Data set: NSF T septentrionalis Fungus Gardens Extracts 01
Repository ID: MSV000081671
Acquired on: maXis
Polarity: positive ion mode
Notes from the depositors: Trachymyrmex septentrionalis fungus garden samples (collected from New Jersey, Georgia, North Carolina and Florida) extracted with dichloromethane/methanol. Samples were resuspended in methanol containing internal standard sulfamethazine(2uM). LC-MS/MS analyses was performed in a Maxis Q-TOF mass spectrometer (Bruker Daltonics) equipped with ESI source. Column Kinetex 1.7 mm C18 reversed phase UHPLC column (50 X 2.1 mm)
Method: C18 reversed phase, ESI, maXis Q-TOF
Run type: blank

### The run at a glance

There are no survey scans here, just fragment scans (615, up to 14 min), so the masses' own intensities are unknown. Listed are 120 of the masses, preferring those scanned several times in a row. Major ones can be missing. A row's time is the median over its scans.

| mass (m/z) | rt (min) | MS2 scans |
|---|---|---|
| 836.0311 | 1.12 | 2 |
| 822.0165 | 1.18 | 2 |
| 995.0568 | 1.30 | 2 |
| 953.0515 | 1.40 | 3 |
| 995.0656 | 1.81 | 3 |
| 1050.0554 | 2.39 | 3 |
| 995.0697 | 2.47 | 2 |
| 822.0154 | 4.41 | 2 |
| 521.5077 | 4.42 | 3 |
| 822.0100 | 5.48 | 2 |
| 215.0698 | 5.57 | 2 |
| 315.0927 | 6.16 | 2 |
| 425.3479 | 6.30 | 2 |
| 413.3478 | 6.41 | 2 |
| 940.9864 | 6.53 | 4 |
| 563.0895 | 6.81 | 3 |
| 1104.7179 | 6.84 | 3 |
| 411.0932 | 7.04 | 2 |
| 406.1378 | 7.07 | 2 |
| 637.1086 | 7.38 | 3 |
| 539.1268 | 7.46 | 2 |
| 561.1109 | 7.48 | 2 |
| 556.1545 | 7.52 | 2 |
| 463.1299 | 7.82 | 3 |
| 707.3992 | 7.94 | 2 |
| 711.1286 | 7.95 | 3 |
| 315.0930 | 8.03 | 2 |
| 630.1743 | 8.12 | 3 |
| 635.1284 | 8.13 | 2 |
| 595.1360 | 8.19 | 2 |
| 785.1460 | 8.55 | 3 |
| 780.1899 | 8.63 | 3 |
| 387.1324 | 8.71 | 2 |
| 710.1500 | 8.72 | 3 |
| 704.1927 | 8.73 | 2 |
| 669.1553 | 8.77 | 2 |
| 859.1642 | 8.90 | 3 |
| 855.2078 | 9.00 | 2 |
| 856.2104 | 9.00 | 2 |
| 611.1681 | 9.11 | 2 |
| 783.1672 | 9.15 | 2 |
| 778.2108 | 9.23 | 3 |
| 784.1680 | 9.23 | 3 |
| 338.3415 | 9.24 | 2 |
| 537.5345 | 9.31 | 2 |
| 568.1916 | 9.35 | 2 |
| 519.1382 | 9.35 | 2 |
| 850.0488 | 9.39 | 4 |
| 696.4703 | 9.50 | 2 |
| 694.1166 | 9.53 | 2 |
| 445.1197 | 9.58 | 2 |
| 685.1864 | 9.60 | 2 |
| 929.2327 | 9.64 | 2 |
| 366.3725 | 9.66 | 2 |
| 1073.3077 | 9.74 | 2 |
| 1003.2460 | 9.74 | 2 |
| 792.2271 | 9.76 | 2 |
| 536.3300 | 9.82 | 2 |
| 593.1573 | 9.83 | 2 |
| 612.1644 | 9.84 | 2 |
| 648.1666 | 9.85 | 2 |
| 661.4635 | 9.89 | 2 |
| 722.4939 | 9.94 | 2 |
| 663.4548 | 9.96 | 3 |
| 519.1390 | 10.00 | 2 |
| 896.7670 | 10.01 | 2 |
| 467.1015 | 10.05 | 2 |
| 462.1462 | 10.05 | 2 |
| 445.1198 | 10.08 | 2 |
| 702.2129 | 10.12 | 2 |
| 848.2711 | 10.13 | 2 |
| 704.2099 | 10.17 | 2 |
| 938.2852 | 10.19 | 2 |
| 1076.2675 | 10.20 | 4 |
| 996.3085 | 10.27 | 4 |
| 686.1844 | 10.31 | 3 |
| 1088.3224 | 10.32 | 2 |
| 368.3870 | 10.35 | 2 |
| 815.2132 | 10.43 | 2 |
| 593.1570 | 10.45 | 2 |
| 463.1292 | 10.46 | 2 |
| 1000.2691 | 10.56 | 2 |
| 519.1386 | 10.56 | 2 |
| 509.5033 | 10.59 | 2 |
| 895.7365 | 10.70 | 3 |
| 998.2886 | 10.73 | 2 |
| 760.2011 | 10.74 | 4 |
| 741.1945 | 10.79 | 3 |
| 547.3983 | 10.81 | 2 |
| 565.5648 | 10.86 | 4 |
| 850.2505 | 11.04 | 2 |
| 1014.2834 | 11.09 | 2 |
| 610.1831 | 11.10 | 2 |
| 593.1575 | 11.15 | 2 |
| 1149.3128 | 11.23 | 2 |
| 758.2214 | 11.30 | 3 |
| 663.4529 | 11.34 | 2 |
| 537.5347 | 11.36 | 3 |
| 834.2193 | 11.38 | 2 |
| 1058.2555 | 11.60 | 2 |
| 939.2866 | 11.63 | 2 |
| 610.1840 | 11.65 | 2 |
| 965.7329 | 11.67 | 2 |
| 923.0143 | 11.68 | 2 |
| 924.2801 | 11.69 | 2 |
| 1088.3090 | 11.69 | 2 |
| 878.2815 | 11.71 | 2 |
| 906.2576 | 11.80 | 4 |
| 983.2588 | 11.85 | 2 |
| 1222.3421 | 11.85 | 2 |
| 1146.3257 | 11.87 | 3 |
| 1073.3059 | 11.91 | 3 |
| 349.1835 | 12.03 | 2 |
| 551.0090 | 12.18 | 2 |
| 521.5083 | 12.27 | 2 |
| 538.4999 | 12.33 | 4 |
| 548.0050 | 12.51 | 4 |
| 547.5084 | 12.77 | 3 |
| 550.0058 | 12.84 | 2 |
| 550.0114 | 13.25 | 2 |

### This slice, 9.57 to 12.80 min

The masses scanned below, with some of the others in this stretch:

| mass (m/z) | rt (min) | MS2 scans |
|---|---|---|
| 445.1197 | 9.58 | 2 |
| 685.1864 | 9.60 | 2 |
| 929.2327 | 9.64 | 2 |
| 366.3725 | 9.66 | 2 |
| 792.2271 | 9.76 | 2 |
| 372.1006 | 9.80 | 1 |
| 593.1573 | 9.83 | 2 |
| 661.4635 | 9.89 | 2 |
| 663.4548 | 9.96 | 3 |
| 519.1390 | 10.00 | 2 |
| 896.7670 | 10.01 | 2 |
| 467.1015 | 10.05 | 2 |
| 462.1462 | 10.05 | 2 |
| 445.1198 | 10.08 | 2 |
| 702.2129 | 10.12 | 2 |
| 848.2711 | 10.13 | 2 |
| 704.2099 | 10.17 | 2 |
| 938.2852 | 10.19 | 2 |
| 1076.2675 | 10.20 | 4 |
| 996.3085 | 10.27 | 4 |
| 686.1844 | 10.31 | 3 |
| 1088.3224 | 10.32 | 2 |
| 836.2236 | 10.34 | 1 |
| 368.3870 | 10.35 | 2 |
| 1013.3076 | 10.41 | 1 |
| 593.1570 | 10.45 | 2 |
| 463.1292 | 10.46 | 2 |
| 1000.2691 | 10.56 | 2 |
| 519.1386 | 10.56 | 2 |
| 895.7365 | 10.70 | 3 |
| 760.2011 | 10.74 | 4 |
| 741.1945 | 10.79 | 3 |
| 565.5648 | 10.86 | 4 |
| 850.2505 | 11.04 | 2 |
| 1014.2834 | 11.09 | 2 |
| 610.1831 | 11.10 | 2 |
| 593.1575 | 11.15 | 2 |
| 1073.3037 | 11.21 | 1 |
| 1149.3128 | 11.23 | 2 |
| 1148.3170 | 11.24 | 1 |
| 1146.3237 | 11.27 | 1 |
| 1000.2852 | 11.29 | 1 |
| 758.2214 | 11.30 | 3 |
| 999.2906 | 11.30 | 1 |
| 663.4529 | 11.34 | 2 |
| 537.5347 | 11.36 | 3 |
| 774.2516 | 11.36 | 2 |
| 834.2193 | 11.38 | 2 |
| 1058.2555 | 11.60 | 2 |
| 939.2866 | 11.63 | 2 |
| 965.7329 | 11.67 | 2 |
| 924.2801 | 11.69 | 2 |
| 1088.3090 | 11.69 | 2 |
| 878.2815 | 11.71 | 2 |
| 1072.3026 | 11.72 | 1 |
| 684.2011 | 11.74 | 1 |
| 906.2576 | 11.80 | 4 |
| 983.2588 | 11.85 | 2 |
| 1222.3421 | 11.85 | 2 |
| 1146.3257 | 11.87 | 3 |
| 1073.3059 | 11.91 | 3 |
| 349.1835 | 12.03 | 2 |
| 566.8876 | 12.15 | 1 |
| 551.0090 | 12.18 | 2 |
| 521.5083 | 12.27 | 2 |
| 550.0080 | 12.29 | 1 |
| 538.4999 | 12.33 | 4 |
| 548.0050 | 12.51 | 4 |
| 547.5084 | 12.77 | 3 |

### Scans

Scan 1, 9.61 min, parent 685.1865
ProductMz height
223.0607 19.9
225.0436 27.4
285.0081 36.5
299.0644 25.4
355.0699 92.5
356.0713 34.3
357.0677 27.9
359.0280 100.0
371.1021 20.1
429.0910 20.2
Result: Likely siloxane background ion. Confidence 0.95.

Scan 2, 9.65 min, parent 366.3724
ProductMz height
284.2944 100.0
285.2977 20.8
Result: Tentatively N-cyclohexyloctadecanamide, CCCCCCCCCCCCCCCCCC(=O)NC1CCCCC1 or a related isomer (C24H47NO, [M+H]+). Confidence 0.66.
Assigned peaks:
284.2944 = C18H38NO+ (loss of C6H10)

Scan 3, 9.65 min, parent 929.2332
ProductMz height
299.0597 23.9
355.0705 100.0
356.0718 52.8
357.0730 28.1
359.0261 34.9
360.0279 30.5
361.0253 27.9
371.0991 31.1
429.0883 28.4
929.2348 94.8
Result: Likely siloxane background ion. Confidence 0.95.

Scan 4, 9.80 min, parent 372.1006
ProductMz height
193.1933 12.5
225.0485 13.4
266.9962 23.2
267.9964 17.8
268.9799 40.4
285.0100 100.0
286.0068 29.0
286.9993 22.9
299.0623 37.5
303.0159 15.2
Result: Tentative composition C18H18N3O4S+. Confidence 0.68.
Assigned peaks:
225.0485 = C13H9N2S+

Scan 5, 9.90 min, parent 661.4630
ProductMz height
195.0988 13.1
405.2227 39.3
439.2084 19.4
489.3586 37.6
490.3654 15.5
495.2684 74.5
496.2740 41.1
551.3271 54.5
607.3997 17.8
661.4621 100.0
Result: Tentative composition C37H66NaO8+. The call may need more than this one scan. Much of the strong signal is not assigned to this ion.

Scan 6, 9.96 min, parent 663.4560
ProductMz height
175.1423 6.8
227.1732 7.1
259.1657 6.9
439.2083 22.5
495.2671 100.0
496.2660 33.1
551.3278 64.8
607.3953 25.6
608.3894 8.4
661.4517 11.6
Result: Tentatively Tris(2,4-di-tert-butylphenyl)phosphate, CC(C)(C)c1ccc(OP(=O)(Oc2ccc(C(C)(C)C)cc2C(C)(C)C)Oc2ccc(C(C)(C)C)cc2C(C)(C)C)c(C(C)(C)C)c1 or a related isomer (C42H63O4P, [M+H]+). A better scan would help confirm this. Confidence 0.53.
Assigned peaks:
551.3278 = C34H48O4P+
495.2671 = C30H40O4P+
Structure candidates for C42H63O4P [M+H]+, most likely first:
Tris(2,4-di-tert-butylphenyl)phosphate, CC(C)(C)c1ccc(OP(=O)(Oc2ccc(C(C)(C)C)cc2C(C)(C)C)Oc2ccc(C(C)(C)C)cc2C(C)(C)C)c(C(C)(C)C)c1, p=0.38
tris(2,6-ditert-butylphenyl) phosphate, CC(C)(C)c1cccc(C(C)(C)C)c1OP(=O)(Oc1c(C(C)(C)C)cccc1C(C)(C)C)Oc1c(C(C)(C)C)cccc1C(C)(C)C, p=0.05
tris(2,5-ditert-butylphenyl) phosphate, CC(C)(C)c1ccc(C(C)(C)C)c(OP(=O)(Oc2cc(C(C)(C)C)ccc2C(C)(C)C)Oc2cc(C(C)(C)C)ccc2C(C)(C)C)c1, p=0.04
something else, p=0.53

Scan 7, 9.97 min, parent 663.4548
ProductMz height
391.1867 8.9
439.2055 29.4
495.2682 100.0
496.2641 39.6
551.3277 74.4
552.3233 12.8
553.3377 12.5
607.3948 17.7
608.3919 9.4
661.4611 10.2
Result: The ion is C42H64O4P+. A better scan would help confirm this.

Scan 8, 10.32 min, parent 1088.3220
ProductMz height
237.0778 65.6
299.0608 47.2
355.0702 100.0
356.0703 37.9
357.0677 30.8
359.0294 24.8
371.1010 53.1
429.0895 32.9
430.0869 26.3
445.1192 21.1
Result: Likely siloxane background ion. Confidence 0.95.

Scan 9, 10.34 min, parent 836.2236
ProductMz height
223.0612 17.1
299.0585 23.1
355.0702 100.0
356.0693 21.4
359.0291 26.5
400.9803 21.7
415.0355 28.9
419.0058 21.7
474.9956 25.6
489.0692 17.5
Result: Tentative composition C37H42NO21+. Confidence 0.58.
Assigned peaks:
489.0692 = C25H15NO10+•
415.0355 = C12H15O16+

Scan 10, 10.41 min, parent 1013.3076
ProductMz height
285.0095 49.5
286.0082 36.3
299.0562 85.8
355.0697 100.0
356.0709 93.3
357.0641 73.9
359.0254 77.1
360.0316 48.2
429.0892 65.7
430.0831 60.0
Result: Likely siloxane background ion. Confidence 0.95.

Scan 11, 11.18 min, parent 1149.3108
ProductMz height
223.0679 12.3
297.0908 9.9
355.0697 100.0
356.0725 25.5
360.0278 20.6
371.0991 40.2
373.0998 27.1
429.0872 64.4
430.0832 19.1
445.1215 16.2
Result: Likely siloxane background ion. Confidence 0.95.

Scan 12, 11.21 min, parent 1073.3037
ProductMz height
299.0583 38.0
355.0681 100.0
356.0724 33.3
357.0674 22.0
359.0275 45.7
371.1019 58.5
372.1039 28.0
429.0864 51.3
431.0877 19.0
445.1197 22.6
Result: Likely siloxane background ion. Confidence 0.95.

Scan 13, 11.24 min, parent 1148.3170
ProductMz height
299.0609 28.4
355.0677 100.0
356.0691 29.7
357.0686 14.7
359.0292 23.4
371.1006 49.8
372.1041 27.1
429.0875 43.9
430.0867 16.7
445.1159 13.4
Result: Likely siloxane background ion. Confidence 0.95.

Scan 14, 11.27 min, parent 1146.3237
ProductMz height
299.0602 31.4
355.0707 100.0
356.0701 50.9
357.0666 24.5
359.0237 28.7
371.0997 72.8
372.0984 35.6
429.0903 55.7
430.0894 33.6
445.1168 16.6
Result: Likely siloxane background ion. Confidence 0.95.

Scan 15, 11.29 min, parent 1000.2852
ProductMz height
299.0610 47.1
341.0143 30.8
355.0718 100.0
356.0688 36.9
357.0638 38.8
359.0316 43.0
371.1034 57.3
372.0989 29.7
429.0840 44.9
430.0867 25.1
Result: Likely siloxane background ion. Confidence 0.95.

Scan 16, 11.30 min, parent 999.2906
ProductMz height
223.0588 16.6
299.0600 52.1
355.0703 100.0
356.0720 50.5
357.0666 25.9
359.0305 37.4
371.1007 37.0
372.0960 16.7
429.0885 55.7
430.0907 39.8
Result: Likely siloxane background ion. Confidence 0.95.

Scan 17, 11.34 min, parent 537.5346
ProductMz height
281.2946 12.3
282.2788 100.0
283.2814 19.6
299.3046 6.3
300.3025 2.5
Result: Tentatively N-[2-(hexadecanoylamino)ethyl]hexadecanamide, CCCCCCCCCCCCCCCC(=O)NCCNC(=O)CCCCCCCCCCCCCCC or a related isomer (C34H68N2O2, [M+H]+). Confidence 0.59. Likely class: Fatty Acyls.
Assigned peaks:
299.3046 = C18H39N2O+
282.2788 = C18H36NO+
281.2946 = C18H37N2+

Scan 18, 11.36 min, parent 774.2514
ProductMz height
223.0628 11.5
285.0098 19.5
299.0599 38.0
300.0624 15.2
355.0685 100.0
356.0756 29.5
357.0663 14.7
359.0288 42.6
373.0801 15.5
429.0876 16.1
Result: Likely siloxane background ion. Confidence 0.95.

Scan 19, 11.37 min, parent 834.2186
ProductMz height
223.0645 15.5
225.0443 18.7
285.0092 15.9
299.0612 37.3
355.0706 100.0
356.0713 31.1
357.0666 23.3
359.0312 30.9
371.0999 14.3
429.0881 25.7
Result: Likely siloxane background ion. Confidence 0.95.

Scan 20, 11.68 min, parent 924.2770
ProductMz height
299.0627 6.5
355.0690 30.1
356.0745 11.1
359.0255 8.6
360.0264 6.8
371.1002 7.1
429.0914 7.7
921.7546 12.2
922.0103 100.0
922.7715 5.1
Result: Likely siloxane background ion. Confidence 0.95.

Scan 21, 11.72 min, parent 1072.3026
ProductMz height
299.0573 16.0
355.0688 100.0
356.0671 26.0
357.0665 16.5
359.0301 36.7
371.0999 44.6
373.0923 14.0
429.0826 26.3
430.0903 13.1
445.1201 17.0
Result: Likely siloxane background ion. A better scan would help confirm this. Confidence 0.93.

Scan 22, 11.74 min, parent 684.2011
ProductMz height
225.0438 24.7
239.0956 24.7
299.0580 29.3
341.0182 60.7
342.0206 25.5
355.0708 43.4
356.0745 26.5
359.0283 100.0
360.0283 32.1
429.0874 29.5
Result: Likely siloxane background ion. Confidence 0.95.

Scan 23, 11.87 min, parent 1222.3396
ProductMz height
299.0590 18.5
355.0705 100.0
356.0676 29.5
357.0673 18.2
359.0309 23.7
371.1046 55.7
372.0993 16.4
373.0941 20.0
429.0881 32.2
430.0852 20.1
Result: Likely siloxane background ion. Confidence 0.95.

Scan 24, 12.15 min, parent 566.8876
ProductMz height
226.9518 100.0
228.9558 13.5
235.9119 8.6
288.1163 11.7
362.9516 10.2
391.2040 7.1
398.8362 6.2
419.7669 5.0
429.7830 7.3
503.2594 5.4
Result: Likely salt cluster ion. Confidence 0.65.

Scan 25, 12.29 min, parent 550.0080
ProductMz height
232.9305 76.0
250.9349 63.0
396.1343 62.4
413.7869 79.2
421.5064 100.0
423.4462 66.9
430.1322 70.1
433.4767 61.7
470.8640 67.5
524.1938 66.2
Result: Likely inorganic or metal-containing ion. Confidence 0.65.

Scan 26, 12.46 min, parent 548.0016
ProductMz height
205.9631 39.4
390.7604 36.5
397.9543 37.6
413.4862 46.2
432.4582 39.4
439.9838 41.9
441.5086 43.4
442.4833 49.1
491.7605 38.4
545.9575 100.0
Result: Likely inorganic or metal-containing ion. Confidence 0.65.

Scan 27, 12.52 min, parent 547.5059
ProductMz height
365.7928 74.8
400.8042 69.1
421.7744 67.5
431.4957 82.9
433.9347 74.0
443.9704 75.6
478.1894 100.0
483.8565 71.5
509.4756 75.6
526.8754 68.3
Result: Likely inorganic or metal-containing ion. Confidence 0.65.

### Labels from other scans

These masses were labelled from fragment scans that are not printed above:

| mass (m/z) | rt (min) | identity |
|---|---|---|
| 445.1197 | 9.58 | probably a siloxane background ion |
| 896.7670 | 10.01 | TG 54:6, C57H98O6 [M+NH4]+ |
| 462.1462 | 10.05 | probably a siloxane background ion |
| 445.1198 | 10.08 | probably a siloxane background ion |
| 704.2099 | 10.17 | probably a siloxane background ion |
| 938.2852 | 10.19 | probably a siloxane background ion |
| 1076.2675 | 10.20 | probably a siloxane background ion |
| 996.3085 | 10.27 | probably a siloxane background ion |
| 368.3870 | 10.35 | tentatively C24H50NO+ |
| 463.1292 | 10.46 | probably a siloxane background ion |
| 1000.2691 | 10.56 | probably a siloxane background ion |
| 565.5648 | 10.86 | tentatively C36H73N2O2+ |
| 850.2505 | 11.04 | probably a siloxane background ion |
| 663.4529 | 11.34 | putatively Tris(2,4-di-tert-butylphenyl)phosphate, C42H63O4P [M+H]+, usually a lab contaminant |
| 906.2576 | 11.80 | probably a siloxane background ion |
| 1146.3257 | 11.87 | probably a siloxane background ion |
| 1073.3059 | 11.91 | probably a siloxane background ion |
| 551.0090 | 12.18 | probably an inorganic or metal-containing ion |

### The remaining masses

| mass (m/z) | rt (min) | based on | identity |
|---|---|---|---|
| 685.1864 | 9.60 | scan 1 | probably a siloxane background ion |
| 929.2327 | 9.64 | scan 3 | probably a siloxane background ion |
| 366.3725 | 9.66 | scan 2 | tentatively N-cyclohexyloctadecanamide or an isomer, C24H47NO [M+H]+, usually a lab contaminant |
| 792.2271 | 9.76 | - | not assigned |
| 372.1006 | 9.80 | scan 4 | tentatively C18H18N3O4S+ |
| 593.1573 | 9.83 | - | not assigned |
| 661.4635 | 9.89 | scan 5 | tentatively C37H66NaO8+ (the spectrum may be mixed) |
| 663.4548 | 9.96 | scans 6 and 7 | tentatively Tris(2,4-di-tert-butylphenyl)phosphate or an isomer, C42H63O4P [M+H]+, usually a lab contaminant |
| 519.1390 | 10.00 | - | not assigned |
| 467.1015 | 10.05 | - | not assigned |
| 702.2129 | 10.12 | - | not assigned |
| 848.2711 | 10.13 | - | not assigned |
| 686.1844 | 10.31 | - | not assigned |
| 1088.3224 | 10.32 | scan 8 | probably a siloxane background ion |
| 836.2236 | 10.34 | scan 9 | tentatively C37H42NO21+ |
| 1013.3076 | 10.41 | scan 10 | probably a siloxane background ion |
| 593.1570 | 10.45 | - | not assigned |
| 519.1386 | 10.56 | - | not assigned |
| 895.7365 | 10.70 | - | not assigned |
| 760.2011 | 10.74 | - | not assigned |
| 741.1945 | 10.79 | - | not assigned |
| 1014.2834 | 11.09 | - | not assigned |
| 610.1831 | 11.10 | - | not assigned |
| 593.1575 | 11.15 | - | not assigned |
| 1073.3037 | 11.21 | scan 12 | probably a siloxane background ion |
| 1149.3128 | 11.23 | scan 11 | probably a siloxane background ion |
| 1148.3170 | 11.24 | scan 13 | probably a siloxane background ion |
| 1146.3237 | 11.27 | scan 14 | probably a siloxane background ion |
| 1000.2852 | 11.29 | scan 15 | probably a siloxane background ion |
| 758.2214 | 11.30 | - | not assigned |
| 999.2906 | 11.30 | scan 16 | probably a siloxane background ion |
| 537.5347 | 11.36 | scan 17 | tentatively N-[2-(hexadecanoylamino)ethyl]hexadecanamide or an isomer, C34H68N2O2 [M+H]+, usually a lab contaminant |
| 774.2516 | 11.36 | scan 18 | probably a siloxane background ion |
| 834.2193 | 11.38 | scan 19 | probably a siloxane background ion |
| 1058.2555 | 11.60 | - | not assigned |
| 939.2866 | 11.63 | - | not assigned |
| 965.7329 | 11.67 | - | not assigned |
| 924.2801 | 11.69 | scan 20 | probably a siloxane background ion |
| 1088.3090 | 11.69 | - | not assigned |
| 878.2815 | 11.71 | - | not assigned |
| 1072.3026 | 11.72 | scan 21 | probably a siloxane background ion |
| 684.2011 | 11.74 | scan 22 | probably a siloxane background ion |
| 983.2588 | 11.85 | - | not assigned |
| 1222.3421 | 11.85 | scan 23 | probably a siloxane background ion |
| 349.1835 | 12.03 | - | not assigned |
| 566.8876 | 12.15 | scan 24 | probably a salt cluster ion |
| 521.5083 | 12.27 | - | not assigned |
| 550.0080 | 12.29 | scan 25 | probably an inorganic or metal-containing ion |
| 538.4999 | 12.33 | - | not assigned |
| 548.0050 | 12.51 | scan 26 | probably an inorganic or metal-containing ion |
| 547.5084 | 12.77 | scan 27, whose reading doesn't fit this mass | not assigned |